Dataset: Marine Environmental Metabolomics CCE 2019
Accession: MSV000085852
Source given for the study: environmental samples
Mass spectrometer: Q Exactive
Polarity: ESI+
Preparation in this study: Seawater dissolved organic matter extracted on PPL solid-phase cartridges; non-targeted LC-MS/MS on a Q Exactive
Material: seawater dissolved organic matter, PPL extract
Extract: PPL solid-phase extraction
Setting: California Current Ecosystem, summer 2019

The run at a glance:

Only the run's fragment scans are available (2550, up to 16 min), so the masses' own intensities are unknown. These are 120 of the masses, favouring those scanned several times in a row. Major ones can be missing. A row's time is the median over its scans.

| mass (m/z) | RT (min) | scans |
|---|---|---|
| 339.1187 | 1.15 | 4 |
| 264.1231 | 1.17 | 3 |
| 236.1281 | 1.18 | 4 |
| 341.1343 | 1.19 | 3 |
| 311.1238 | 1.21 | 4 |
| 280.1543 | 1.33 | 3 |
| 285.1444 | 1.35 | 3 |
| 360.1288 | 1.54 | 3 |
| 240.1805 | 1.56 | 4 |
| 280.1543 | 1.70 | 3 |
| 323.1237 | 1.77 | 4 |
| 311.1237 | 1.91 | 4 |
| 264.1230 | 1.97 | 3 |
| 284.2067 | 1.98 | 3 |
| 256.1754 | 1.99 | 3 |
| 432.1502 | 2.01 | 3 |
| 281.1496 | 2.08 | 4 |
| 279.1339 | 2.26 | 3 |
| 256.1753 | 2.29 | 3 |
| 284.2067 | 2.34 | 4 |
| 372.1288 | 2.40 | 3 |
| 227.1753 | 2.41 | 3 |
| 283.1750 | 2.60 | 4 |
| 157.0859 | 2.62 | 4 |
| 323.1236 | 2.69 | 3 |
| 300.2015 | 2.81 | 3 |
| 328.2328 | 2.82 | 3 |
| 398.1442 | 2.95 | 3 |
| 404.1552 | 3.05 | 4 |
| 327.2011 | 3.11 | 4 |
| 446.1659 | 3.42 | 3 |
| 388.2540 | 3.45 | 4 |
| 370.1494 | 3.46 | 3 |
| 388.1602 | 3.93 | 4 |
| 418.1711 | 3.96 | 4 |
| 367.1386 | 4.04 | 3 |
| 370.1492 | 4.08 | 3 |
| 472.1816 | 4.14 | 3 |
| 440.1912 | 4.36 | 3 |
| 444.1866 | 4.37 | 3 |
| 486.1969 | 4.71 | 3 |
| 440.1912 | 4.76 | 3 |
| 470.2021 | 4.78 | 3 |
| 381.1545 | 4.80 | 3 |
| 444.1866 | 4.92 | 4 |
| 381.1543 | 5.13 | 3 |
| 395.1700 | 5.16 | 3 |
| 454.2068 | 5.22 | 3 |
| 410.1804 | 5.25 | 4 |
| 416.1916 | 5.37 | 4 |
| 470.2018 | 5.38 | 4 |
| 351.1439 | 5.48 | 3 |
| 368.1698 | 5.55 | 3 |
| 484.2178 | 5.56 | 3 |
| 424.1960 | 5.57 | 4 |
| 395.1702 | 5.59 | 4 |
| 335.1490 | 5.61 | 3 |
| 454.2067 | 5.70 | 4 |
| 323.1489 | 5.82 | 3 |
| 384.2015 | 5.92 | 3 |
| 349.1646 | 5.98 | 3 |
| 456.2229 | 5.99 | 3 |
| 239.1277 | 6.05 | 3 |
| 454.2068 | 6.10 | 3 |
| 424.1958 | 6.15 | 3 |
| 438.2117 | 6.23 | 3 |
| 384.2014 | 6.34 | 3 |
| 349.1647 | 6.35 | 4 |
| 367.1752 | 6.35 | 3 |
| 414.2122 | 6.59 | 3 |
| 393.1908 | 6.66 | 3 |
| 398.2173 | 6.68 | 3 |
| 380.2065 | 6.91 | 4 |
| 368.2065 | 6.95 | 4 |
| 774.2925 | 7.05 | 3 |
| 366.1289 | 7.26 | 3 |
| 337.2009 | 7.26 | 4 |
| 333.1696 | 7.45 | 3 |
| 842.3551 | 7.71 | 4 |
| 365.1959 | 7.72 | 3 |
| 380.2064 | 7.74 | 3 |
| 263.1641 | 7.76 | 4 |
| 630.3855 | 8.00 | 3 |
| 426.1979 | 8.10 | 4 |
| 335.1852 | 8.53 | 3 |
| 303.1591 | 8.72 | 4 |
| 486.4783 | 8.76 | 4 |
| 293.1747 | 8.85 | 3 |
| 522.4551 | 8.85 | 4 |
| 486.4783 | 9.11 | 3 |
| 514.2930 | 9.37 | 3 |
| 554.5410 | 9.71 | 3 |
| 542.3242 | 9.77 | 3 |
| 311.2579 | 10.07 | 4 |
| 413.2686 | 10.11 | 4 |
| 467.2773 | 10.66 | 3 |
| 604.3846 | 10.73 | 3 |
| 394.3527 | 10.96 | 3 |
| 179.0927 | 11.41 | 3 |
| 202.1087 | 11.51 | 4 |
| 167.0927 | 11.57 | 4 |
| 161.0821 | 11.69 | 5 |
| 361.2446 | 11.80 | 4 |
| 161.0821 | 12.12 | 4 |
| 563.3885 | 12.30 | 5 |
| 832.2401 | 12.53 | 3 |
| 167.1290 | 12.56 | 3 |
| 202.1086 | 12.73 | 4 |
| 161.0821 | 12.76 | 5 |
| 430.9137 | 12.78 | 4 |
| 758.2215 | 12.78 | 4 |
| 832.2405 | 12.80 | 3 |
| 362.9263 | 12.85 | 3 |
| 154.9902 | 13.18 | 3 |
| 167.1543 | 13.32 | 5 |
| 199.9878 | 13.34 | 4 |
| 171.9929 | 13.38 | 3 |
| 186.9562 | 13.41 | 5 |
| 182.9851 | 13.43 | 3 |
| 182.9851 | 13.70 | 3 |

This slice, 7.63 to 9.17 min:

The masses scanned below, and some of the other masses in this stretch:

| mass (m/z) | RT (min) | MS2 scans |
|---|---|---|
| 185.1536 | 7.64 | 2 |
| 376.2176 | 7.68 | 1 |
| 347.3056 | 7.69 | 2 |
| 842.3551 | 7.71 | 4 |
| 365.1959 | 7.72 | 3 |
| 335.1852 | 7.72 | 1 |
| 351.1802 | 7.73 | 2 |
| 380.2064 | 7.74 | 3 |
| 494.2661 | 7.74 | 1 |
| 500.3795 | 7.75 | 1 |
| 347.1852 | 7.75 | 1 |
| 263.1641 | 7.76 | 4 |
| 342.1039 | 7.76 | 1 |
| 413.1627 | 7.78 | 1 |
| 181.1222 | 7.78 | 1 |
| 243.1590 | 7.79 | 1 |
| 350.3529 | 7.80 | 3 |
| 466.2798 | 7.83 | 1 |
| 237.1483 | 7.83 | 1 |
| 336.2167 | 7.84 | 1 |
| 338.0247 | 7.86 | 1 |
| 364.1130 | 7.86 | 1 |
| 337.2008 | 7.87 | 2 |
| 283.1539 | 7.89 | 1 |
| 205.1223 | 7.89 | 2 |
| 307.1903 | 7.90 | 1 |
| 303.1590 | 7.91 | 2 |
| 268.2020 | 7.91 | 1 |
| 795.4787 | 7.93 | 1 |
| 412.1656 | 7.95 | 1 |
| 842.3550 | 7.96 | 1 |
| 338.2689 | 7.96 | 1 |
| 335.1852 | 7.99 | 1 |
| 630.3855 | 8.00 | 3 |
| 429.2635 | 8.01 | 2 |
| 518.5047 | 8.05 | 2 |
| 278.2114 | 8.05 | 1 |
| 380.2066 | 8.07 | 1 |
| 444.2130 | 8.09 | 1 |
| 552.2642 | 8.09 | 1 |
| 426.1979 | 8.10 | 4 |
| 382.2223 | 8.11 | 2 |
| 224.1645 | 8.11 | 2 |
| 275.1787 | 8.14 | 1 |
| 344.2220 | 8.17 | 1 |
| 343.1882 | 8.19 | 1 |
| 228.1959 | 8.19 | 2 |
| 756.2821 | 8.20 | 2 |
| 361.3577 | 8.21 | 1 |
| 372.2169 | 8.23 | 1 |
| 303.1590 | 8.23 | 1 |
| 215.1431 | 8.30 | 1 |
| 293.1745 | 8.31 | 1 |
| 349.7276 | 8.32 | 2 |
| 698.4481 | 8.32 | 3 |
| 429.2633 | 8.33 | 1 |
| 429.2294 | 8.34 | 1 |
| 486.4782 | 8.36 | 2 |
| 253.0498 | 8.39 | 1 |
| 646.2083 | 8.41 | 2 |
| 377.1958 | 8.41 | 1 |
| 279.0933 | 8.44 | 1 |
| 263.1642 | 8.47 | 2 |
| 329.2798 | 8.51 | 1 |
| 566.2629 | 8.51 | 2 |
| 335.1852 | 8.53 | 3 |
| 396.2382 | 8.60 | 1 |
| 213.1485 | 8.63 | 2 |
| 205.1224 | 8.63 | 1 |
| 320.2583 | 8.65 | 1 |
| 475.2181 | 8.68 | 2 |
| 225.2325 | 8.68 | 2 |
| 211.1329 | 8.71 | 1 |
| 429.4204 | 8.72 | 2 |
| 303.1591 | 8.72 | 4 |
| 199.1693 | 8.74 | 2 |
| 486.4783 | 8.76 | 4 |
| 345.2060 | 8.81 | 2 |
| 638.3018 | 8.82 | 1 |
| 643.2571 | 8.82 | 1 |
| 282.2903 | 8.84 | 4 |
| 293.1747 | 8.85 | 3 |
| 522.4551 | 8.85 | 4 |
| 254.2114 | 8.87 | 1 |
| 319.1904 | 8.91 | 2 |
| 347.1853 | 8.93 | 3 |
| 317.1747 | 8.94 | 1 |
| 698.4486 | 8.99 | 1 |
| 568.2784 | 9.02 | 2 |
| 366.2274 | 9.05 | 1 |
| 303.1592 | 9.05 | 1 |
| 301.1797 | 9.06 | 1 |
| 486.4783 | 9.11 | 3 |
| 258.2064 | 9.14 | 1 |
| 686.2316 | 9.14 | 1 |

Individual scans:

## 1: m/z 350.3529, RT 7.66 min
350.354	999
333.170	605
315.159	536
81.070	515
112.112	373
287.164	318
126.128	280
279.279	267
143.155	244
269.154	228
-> Ion formula probably C22H44N3+.

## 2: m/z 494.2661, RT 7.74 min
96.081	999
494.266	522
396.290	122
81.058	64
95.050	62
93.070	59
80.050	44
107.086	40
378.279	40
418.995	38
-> Losses from the precursor: H3PO4 to 396.290. Small ions: 96.081 C6H10N+, 95.050 C6H7O+, 93.070 C7H9+. Formula: undetermined. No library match.

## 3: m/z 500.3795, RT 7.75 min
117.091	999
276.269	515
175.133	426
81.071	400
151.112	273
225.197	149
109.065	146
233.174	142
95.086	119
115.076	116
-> Likely PPG (8), CC(O)COC(C)COC(C)COC(C)COC(C)COC(C)COC(C)COC(C)CO or a close isomer (C24H50O9, [M+NH4]+). Estimated probability 0.81. Class: Organooxygen compounds.
Peaks: 175.133: C9H19O3+ | 151.112: C10H15O+ | 117.091: C6H13O2+ | 115.076: C6H11O2+ | 109.065: C7H9O+ | 95.086: C7H11+ | 81.071: C6H9+
Structure candidates for C24H50O9 [M+NH4]+, most likely first: PPG (8), CC(O)COC(C)COC(C)COC(C)COC(C)COC(C)COC(C)COC(C)CO: 0.30 | not listed: 0.70

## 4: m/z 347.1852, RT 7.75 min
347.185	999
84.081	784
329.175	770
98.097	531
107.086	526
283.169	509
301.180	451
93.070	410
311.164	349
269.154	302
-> Losses from the precursor: H2O to 329.175, 2 H2O to 311.164, CH2O2 to 301.180, CH2O2 + H2O to 283.169. Small ions: 107.086 C8H11+, 98.097 C6H12N+, 93.070 C7H9+, 84.081 C5H10N+. Formula: undetermined. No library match.

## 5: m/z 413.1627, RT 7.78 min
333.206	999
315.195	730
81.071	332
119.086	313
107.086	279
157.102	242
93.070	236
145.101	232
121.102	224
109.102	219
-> Losses from the precursor: SO3 to 333.206. Small ions: 157.102 C12H13+, 119.086 C9H11+, 109.102 C8H13+, 107.086 C8H11+, 93.070 C7H9+, 81.071 C6H9+. Formula: undetermined. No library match.

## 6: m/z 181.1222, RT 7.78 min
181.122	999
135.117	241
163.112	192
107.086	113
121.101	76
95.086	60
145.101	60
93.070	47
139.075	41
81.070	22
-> [M+H]+ of C11H16O2, probably Dihydroactinidiolide, CC1(C)CCCC2(C)OC(=O)C=C12. Estimated probability 0.84. Class: Benzofurans.
Peaks: 181.122: C11H17O2+ precursor | 163.112: C11H15O+ (H2O lost) | 139.075: C8H11O2+ (C3H6 lost) | 135.117: C10H15+ (CH2O2 lost) | 107.086: C8H11+ (C3H6O2 lost) | 95.086: C7H11+ (C4H6O2 lost) | 93.070: C7H9+ (C4H8O2 lost) | 81.070: C6H9+ (C5H8O2 lost)
Structure candidates for C11H16O2 [M+H]+, most likely first: Dihydroactinidiolide, CC1(C)CCCC2(C)OC(=O)C=C12: 0.84 | not listed: 0.16

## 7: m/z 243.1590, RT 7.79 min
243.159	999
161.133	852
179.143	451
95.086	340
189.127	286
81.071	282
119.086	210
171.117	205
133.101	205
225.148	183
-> Likely formula C13H22O4 ([M+H]+, ion C13H23O4+). Estimated probability 0.97.
Peaks: 243.159: C13H23O4+ precursor | 189.127: C13H17O+ (3 H2O lost) | 179.143: C12H19O+ (CH2O2 + H2O lost) | 171.117: C13H15+ | 161.133: C12H17+ | 119.086: C9H11+ | 95.086: C7H11+ (C6H12O4 lost) | 81.071: C6H9+ (C7H14O4 lost)

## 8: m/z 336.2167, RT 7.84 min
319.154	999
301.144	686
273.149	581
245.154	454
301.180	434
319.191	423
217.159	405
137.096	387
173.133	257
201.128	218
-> Likely formula C19H26O4 ([M+NH4]+, ion C19H30NO4+). Estimated probability 0.94.
Peaks: 319.191: C19H27O4+ (NH3 lost) | 301.180: C19H25O3+ (H2O + NH3 lost) | 273.149: C17H21O3+ | 245.154: C16H21O2+ (C3H9NO2 lost) | 217.159: C15H21O+ (C4H9NO3 lost) | 201.128: C14H17O+ (C5H13NO3 lost) | 173.133: C13H17+ (C6H13NO4 lost) | 137.096: C9H13O+ (C10H17NO3 lost)

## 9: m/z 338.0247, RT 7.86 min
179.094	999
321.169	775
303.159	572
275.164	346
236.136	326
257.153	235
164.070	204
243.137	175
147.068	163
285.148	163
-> Formula: undetermined. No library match.

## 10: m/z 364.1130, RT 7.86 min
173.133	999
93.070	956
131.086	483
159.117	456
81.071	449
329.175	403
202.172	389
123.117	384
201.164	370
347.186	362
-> Small ions: 159.117 C12H15+, 131.086 C10H11+, 123.117 C9H15+, 93.070 C7H9+, 81.071 C6H9+. Ranked ion formulas (unconfirmed): C19H23ClNO2S+, score 0.17. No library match.

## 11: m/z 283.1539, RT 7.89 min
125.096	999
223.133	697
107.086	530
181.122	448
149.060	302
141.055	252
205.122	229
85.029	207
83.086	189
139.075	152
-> Likely formula C15H22O5 ([M+H]+, ion C15H23O5+). Estimated probability 0.89.
Peaks: 223.133: C13H19O3+ (C2H4O2 lost) | 205.122: C13H17O2+ (C2H6O3 lost) | 181.122: C11H17O2+ (C4H6O3 lost) | 149.060: C9H9O2+ (C6H14O3 lost) | 141.055: C7H9O3+ (C8H14O2 lost) | 139.075: C8H11O2+ (C7H12O3 lost) | 125.096: C8H13O+ (C7H10O4 lost) | 107.086: C8H11+ (C7H12O5 lost) | 85.029: C4H5O2+ (C11H18O3 lost) | 83.086: C6H11+

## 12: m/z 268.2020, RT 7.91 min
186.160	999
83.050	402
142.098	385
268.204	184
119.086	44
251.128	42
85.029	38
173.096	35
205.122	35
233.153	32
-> Ion formula probably C14H26N3O2+. Estimated probability 0.88.
Peaks: 268.204: C14H26N3O2+ precursor | 186.160: C9H20N3O+ (C5H6O lost) | 142.098: C6H12N3O+ (C8H14O lost) | 119.086: C9H11+ (C5H15N3O2 lost) | 83.050: C5H7O+ (C9H19N3O lost)

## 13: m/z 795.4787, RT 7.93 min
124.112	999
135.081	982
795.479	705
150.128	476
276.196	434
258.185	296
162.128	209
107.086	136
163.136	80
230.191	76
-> Small ions: 162.128 C11H16N+, 150.128 C10H16N+, 135.081 C9H11O+, 124.112 C8H14N+, 107.086 C8H11+. Formula: undetermined. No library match.

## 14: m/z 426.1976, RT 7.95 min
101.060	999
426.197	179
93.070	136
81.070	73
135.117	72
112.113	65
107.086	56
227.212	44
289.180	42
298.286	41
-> Small ions: 135.117 C10H15+, 112.113 C7H14N+, 107.086 C8H11+, 101.060 C5H9O2+, 93.070 C7H9+, 81.070 C6H9+. Ranked ion formulas (unconfirmed): C21H33ClN3O2S+, score 0.08. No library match.

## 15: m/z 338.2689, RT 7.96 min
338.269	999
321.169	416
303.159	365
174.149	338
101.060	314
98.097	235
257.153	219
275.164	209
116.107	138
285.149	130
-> Likely formula C20H35NO3 ([M+H]+, ion C20H36NO3+). Estimated probability 0.81.
Peaks: 338.269: C20H36NO3+ precursor | 174.149: C9H20NO2+ (C11H16O lost) | 116.107: C6H14NO+ | 101.060: C5H9O2+ | 98.097: C6H12N+

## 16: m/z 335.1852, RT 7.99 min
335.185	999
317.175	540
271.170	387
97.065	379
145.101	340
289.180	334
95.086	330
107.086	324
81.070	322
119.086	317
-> Ion formula C19H27O5+; adduct and structure open. Estimated probability 0.97.
Peaks: 335.185: C19H27O5+ precursor | 271.170: C18H23O2+ (CH2O2 + H2O lost) | 119.086: C9H11+ | 107.086: C8H11+ | 97.065: C6H9O+ | 95.086: C7H11+ | 81.070: C6H9+

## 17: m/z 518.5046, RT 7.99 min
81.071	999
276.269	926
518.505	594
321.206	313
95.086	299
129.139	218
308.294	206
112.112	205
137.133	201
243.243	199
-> Small ions: 137.133 C10H17+, 129.139 C7H17N2+, 112.112 C7H14N+, 95.086 C7H11+, 81.071 C6H9+. Formula: undetermined. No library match.

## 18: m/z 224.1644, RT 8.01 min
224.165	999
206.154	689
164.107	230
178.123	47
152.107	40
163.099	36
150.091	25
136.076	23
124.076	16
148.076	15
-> Likely formula C13H21NO2 ([M+H]+, ion C13H22NO2+). Estimated probability 0.86.
Peaks: 224.165: C13H22NO2+ precursor | 206.154: C13H20NO+ (H2O lost) | 178.123: C11H16NO+ (C2H6O lost) | 164.107: C10H14NO+ (C3H8O lost) | 152.107: C9H14NO+ (C4H8O lost)

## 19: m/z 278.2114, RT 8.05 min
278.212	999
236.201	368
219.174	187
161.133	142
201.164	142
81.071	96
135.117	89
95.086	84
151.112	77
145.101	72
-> Likely formula C17H27NO2 ([M+H]+, ion C17H28NO2+). Estimated probability 0.89.
Peaks: 278.212: C17H28NO2+ precursor | 236.201: C15H26NO+ (C2H2O lost) | 219.174: C15H23O+ (C2H5NO lost) | 201.164: C15H21+ (C2H7NO2 lost) | 161.133: C12H17+ (C5H11NO2 lost) | 151.112: C10H15O+ (C7H13NO lost) | 135.117: C10H15+ (C7H13NO2 lost) | 95.086: C7H11+ (C10H17NO2 lost) | 81.071: C6H9+ (C11H19NO2 lost)

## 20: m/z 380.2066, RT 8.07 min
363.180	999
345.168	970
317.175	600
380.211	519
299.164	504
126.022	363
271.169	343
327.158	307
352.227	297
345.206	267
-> Ion formula probably C20H30NO6+. This ion alone may not settle the call.

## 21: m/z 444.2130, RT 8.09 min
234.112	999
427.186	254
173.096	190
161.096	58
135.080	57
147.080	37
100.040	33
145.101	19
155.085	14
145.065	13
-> [M+NH4]+ of C23H26N2O6, probably CC(C)(c1ccc(OCC2CNC(=O)O2)cc1)c1ccc(OCC2CNC(=O)O2)cc1. Estimated probability 0.73.
Peaks: 234.112: C13H16NO3+ (*C(C)(C)c1ccc(OCC2CNC(=O)O2)cc1) | 173.096: C12H13O+ | 161.096: C11H13O+ | 135.080: C9H11O+
Structure candidates for C23H26N2O6 [M+NH4]+, most likely first: CC(C)(c1ccc(OCC2CNC(=O)O2)cc1)c1ccc(OCC2CNC(=O)O2)cc1: 0.73 | not listed: 0.27

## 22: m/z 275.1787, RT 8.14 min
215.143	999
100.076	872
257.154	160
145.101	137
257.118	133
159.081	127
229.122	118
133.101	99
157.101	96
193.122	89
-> Small ions: 157.101 C12H13+, 100.076 C5H10NO+. Formula: undetermined. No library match.

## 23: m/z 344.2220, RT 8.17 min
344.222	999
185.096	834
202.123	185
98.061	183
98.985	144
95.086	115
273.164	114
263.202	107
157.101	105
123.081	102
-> Likely formula C21H29NO3 ([M+H]+, ion C21H30NO3+). Estimated probability 0.71.
Peaks: 344.222: C21H30NO3+ precursor | 263.202: C17H27O2+ (C4H3NO lost) | 202.123: C13H16NO+ (C8H14O2 lost) | 185.096: C13H13O+ (C8H17NO2 lost) | 123.081: C8H11O+ | 98.061: C5H8NO+ | 95.086: C7H11+

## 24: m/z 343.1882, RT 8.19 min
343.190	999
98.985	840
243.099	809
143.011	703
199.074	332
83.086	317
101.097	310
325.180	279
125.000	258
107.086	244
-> Tentatively bis(2-butoxyethyl) 2-hydroxyethyl phosphate, CCCCOCCOP(=O)(OCCO)OCCOCCCC or a related isomer (C14H31O7P, [M+H]+). Estimated probability 0.51.
Peaks: 343.190: C14H32O7P+ precursor | 325.180: C14H30O6P+ (H2O lost) | 243.099: C8H20O6P+ (C6H12O lost) | 199.074: C6H16O5P+ (C8H16O2 lost) | 143.011: C2H8O5P+ | 125.000: C2H6O4P+ | 107.086: C8H11+ | 101.097: C6H13O+ | 98.985: H4O4P+ | 83.086: C6H11+
Structure candidates for C14H31O7P [M+H]+, most likely first: bis(2-butoxyethyl) 2-hydroxyethyl phosphate, CCCCOCCOP(=O)(OCCO)OCCOCCCC: 0.23 | not listed: 0.77

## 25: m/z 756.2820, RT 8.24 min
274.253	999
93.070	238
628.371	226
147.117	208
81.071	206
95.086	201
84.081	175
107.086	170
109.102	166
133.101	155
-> Small ions: 109.102 C8H13+, 107.086 C8H11+, 95.086 C7H11+, 93.070 C7H9+, 84.081 C5H10N+, 81.071 C6H9+. Formula: undetermined. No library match.

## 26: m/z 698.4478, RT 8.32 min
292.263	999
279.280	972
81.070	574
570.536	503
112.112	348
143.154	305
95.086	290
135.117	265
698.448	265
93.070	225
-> Small ions: 143.154 C8H19N2+, 135.117 C10H15+, 112.112 C7H14N+, 95.086 C7H11+, 93.070 C7H9+, 81.070 C6H9+. Formula: undetermined. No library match.

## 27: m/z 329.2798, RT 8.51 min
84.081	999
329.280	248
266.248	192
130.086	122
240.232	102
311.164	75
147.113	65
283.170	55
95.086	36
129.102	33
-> Tentatively Lauroyl Lysine, CCCCCCCCCCCC(=O)NCCCCC(N)C(=O)O or a related isomer (C18H36N2O3, [M+H]+). Estimated probability 0.61.
Peaks: 329.280: C18H37N2O3+ precursor | 266.248: C17H32NO+ (CH5NO2 lost) | 240.232: C15H30NO+ (C3H7NO2 lost) | 147.113: C6H15N2O2+ (C12H22O lost) | 130.086: C6H12NO2+ (C12H25NO lost) | 84.081: C5H10N+

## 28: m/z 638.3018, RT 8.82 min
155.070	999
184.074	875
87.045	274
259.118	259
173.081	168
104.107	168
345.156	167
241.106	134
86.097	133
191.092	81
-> Small ions: 173.081 C8H13O4+, 155.070 C8H11O3+, 104.107 C5H14NO+, 87.045 C4H7O2+, 86.097 C5H12N+. Formula: undetermined. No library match.

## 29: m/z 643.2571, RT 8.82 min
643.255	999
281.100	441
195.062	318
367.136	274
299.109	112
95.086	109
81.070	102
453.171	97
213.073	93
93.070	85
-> Small ions: 95.086 C7H11+, 93.070 C7H9+, 81.070 C6H9+. Formula: undetermined. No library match.

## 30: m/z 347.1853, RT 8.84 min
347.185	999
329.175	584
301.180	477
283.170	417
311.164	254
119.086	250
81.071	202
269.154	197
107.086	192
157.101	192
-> Ion formula C20H27O5+; adduct and structure open. Estimated probability 1.00.
Peaks: 347.185: C20H27O5+ precursor | 329.175: C20H25O4+ (H2O lost) | 311.164: C20H23O3+ (2 H2O lost) | 283.170: C19H23O2+ (CH2O2 + H2O lost) | 269.154: C18H21O2+ (C2H6O3 lost) | 157.101: C12H13+ (C8H14O5 lost) | 119.086: C9H11+ | 107.086: C8H11+ | 81.071: C6H9+

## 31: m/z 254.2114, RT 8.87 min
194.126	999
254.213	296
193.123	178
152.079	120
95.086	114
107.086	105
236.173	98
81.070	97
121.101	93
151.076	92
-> Ion formula probably C15H28NO2+. Much of the strong signal is not assigned to this ion.

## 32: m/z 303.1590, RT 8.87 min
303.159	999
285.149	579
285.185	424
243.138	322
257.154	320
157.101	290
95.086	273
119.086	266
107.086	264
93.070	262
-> Ion formula C18H23O4+; adduct and structure open. Estimated probability 1.00.
Peaks: 303.159: C18H23O4+ precursor | 285.149: C18H21O3+ (H2O lost) | 257.154: C17H21O2+ (CH2O2 lost) | 157.101: C12H13+ (C6H10O4 lost) | 119.086: C9H11+ (C9H12O4 lost) | 107.086: C8H11+ (C10H12O4 lost) | 95.086: C7H11+ | 93.070: C7H9+

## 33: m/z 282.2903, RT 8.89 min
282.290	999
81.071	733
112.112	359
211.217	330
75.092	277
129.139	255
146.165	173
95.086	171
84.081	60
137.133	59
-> Likely formula C17H35N3 ([M+H]+, ion C17H36N3+). Estimated probability 0.99.
Peaks: 282.290: C17H36N3+ precursor | 211.217: C13H27N2+ (C4H9N lost) | 146.165: C7H20N3+ (C10H16 lost) | 137.133: C10H17+ (C7H19N3 lost) | 129.139: C7H17N2+ (C10H19N lost) | 112.112: C7H14N+ (C10H22N2 lost) | 95.086: C7H11+ (C10H25N3 lost) | 84.081: C5H10N+ (C12H26N2 lost) | 81.071: C6H9+ | 75.092: C3H11N2+
Structure candidates for C17H35N3 [M+H]+, most likely first: CC(C)=CCCC(C)=CCNCCCNCCCCN (in silico): 0.08 | CC(C)=CCCC(C)=CCNCCCCNCCCN (in silico): 0.06 | not listed: 0.86

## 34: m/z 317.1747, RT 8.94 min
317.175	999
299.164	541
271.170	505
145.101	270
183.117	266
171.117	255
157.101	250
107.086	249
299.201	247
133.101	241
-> Likely formula C19H24O4 ([M+H]+, ion C19H25O4+). Estimated probability 0.74.
Peaks: 317.175: C19H25O4+ precursor | 299.164: C19H23O3+ (H2O lost) | 271.170: C18H23O2+ (CH2O2 lost) | 183.117: C14H15+ (C5H10O4 lost) | 171.117: C13H15+ (C6H10O4 lost) | 157.101: C12H13+ (C7H12O4 lost) | 107.086: C8H11+

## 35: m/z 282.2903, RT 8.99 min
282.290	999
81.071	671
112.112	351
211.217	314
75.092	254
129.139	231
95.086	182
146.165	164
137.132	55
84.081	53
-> Likely formula C17H35N3 ([M+H]+, ion C17H36N3+). Estimated probability 0.99.
Peaks: 282.290: C17H36N3+ precursor | 211.217: C13H27N2+ (C4H9N lost) | 146.165: C7H20N3+ (C10H16 lost) | 137.132: C10H17+ (C7H19N3 lost) | 129.139: C7H17N2+ (C10H19N lost) | 112.112: C7H14N+ (C10H22N2 lost) | 95.086: C7H11+ (C10H25N3 lost) | 84.081: C5H10N+ (C12H26N2 lost) | 81.071: C6H9+ | 75.092: C3H11N2+
Structure candidates for C17H35N3 [M+H]+, most likely first: CC(C)=CCCC(C)=CCNCCCNCCCCN (in silico): 0.08 | CC(C)=CCCC(C)=CCNCCCCNCCCN (in silico): 0.06 | not listed: 0.86

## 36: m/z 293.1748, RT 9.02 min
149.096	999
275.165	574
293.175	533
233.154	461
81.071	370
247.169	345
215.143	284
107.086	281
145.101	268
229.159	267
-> Ion formula C17H25O4+; adduct and structure open. Estimated probability 1.00.
Peaks: 293.175: C17H25O4+ precursor | 275.165: C17H23O3+ (H2O lost) | 233.154: C15H21O2+ (C2H4O2 lost) | 229.159: C16H21O+ (CH2O2 + H2O lost) | 215.143: C15H19O+ (C2H6O3 lost) | 149.096: C10H13O+ (C7H12O3 lost) | 107.086: C8H11+ (C9H14O4 lost) | 81.071: C6H9+

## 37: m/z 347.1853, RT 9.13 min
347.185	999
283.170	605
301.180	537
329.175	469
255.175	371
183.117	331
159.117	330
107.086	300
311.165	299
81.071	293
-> Ion formula C20H27O5+; adduct and structure open. Estimated probability 1.00.
Peaks: 347.185: C20H27O5+ precursor | 329.175: C20H25O4+ (H2O lost) | 311.165: C20H23O3+ (2 H2O lost) | 301.180: C19H25O3+ (CH2O2 lost) | 283.170: C19H23O2+ (CH2O2 + H2O lost) | 255.175: C18H23O+ (C2H4O4 lost) | 183.117: C14H15+ (C6H12O5 lost) | 159.117: C12H15+ (C8H12O5 lost) | 107.086: C8H11+ | 81.071: C6H9+

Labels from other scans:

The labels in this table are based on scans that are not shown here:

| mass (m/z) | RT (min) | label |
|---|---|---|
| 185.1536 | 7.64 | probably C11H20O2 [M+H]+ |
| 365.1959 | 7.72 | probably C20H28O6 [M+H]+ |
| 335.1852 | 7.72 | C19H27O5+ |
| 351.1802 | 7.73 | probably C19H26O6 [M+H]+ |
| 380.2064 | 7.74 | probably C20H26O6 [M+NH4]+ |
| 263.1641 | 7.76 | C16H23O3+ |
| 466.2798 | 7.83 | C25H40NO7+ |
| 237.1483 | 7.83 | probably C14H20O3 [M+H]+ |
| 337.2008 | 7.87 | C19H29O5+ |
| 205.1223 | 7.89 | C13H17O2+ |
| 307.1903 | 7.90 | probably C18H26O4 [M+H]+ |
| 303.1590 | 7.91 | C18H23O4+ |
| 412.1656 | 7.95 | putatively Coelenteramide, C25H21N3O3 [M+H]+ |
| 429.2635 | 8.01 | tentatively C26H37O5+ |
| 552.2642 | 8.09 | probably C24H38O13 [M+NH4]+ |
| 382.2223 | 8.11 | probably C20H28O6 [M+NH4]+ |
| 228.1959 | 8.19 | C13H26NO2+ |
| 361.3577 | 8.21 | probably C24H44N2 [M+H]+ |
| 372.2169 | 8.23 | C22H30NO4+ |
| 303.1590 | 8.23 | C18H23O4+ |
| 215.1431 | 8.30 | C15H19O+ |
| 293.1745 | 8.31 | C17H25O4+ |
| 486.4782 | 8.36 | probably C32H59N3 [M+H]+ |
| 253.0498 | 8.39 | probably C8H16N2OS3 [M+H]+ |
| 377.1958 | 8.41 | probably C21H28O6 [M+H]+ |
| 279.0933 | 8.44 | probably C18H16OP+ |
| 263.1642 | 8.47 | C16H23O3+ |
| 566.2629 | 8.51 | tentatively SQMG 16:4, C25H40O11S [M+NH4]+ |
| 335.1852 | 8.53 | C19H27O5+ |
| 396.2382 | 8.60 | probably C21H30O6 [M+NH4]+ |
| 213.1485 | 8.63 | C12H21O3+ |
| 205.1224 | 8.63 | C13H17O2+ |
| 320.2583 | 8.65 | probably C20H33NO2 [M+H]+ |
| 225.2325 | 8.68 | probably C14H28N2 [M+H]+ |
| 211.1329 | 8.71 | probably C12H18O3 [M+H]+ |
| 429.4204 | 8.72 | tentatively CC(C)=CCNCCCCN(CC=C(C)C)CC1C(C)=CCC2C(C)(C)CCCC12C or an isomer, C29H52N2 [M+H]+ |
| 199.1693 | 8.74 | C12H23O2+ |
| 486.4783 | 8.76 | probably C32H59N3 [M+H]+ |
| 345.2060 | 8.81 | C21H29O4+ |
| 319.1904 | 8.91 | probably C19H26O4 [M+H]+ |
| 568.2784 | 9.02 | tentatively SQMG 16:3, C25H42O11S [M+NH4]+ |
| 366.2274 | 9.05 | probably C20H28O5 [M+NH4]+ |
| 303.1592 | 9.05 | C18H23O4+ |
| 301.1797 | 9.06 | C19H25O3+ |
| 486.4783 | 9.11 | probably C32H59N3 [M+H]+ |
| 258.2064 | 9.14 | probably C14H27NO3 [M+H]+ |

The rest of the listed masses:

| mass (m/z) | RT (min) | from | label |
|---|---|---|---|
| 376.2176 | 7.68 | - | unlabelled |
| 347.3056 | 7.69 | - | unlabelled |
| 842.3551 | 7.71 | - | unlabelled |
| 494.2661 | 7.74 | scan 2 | unlabelled |
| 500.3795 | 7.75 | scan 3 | likely PPG (8) or an isomer, C24H50O9 [M+NH4]+, usually a lab contaminant |
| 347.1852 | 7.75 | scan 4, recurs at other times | unlabelled (perhaps background, or a peak's tail) |
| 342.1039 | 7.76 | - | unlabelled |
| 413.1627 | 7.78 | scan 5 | unlabelled |
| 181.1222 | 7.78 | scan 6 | likely Dihydroactinidiolide, C11H16O2 [M+H]+ |
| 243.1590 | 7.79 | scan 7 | probably C13H22O4 [M+H]+ |
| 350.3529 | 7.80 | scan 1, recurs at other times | tentatively C22H44N3+ (perhaps background, or a peak's tail) |
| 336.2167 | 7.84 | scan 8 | probably C19H26O4 [M+NH4]+ |
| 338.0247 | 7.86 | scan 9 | unlabelled |
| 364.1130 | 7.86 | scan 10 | unlabelled |
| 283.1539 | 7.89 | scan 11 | probably C15H22O5 [M+H]+ |
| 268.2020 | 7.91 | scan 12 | tentatively C14H26N3O2+ |
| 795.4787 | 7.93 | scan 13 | unlabelled |
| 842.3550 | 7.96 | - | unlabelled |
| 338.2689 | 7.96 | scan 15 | probably C20H35NO3 [M+H]+ |
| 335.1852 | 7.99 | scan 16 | C19H27O5+ |
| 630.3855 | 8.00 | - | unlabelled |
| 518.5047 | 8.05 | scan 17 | unlabelled |
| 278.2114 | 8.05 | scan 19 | probably C17H27NO2 [M+H]+ |
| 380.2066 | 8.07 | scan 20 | tentatively C20H30NO6+ |
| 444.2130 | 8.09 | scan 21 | likely CC(C)(c1ccc(OCC2CNC(=O)O2)cc1)c1ccc(OCC2CNC(=O)O2)cc1, C23H26N2O6 [M+NH4]+, usually a lab contaminant |
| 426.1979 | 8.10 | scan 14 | unlabelled |
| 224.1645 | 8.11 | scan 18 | probably C13H21NO2 [M+H]+ |
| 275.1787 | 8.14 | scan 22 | unlabelled |
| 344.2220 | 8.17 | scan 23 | probably C21H29NO3 [M+H]+ |
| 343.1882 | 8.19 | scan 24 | tentatively bis(2-butoxyethyl) 2-hydroxyethyl phosphate or an isomer, C14H31O7P [M+H]+, usually a lab contaminant |
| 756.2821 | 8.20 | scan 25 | unlabelled |
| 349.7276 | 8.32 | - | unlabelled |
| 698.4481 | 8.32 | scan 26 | unlabelled |
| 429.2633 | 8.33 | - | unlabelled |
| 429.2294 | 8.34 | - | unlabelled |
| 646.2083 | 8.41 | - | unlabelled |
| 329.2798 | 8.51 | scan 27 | tentatively Lauroyl Lysine or an isomer, C18H36N2O3 [M+H]+ |
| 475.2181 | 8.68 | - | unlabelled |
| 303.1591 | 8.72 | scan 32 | C18H23O4+ |
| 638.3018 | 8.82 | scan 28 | unlabelled |
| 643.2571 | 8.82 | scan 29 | unlabelled |
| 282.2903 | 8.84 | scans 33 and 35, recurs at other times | probably C17H35N3 [M+H]+ (perhaps background, or a peak's tail) |
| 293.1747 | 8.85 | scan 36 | C17H25O4+ |
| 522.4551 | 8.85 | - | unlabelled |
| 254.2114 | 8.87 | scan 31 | tentatively C15H28NO2+ (the spectrum may be mixed) |
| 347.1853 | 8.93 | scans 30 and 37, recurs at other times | C20H27O5+ (perhaps background, or a peak's tail) |
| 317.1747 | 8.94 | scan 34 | probably C19H24O4 [M+H]+ |
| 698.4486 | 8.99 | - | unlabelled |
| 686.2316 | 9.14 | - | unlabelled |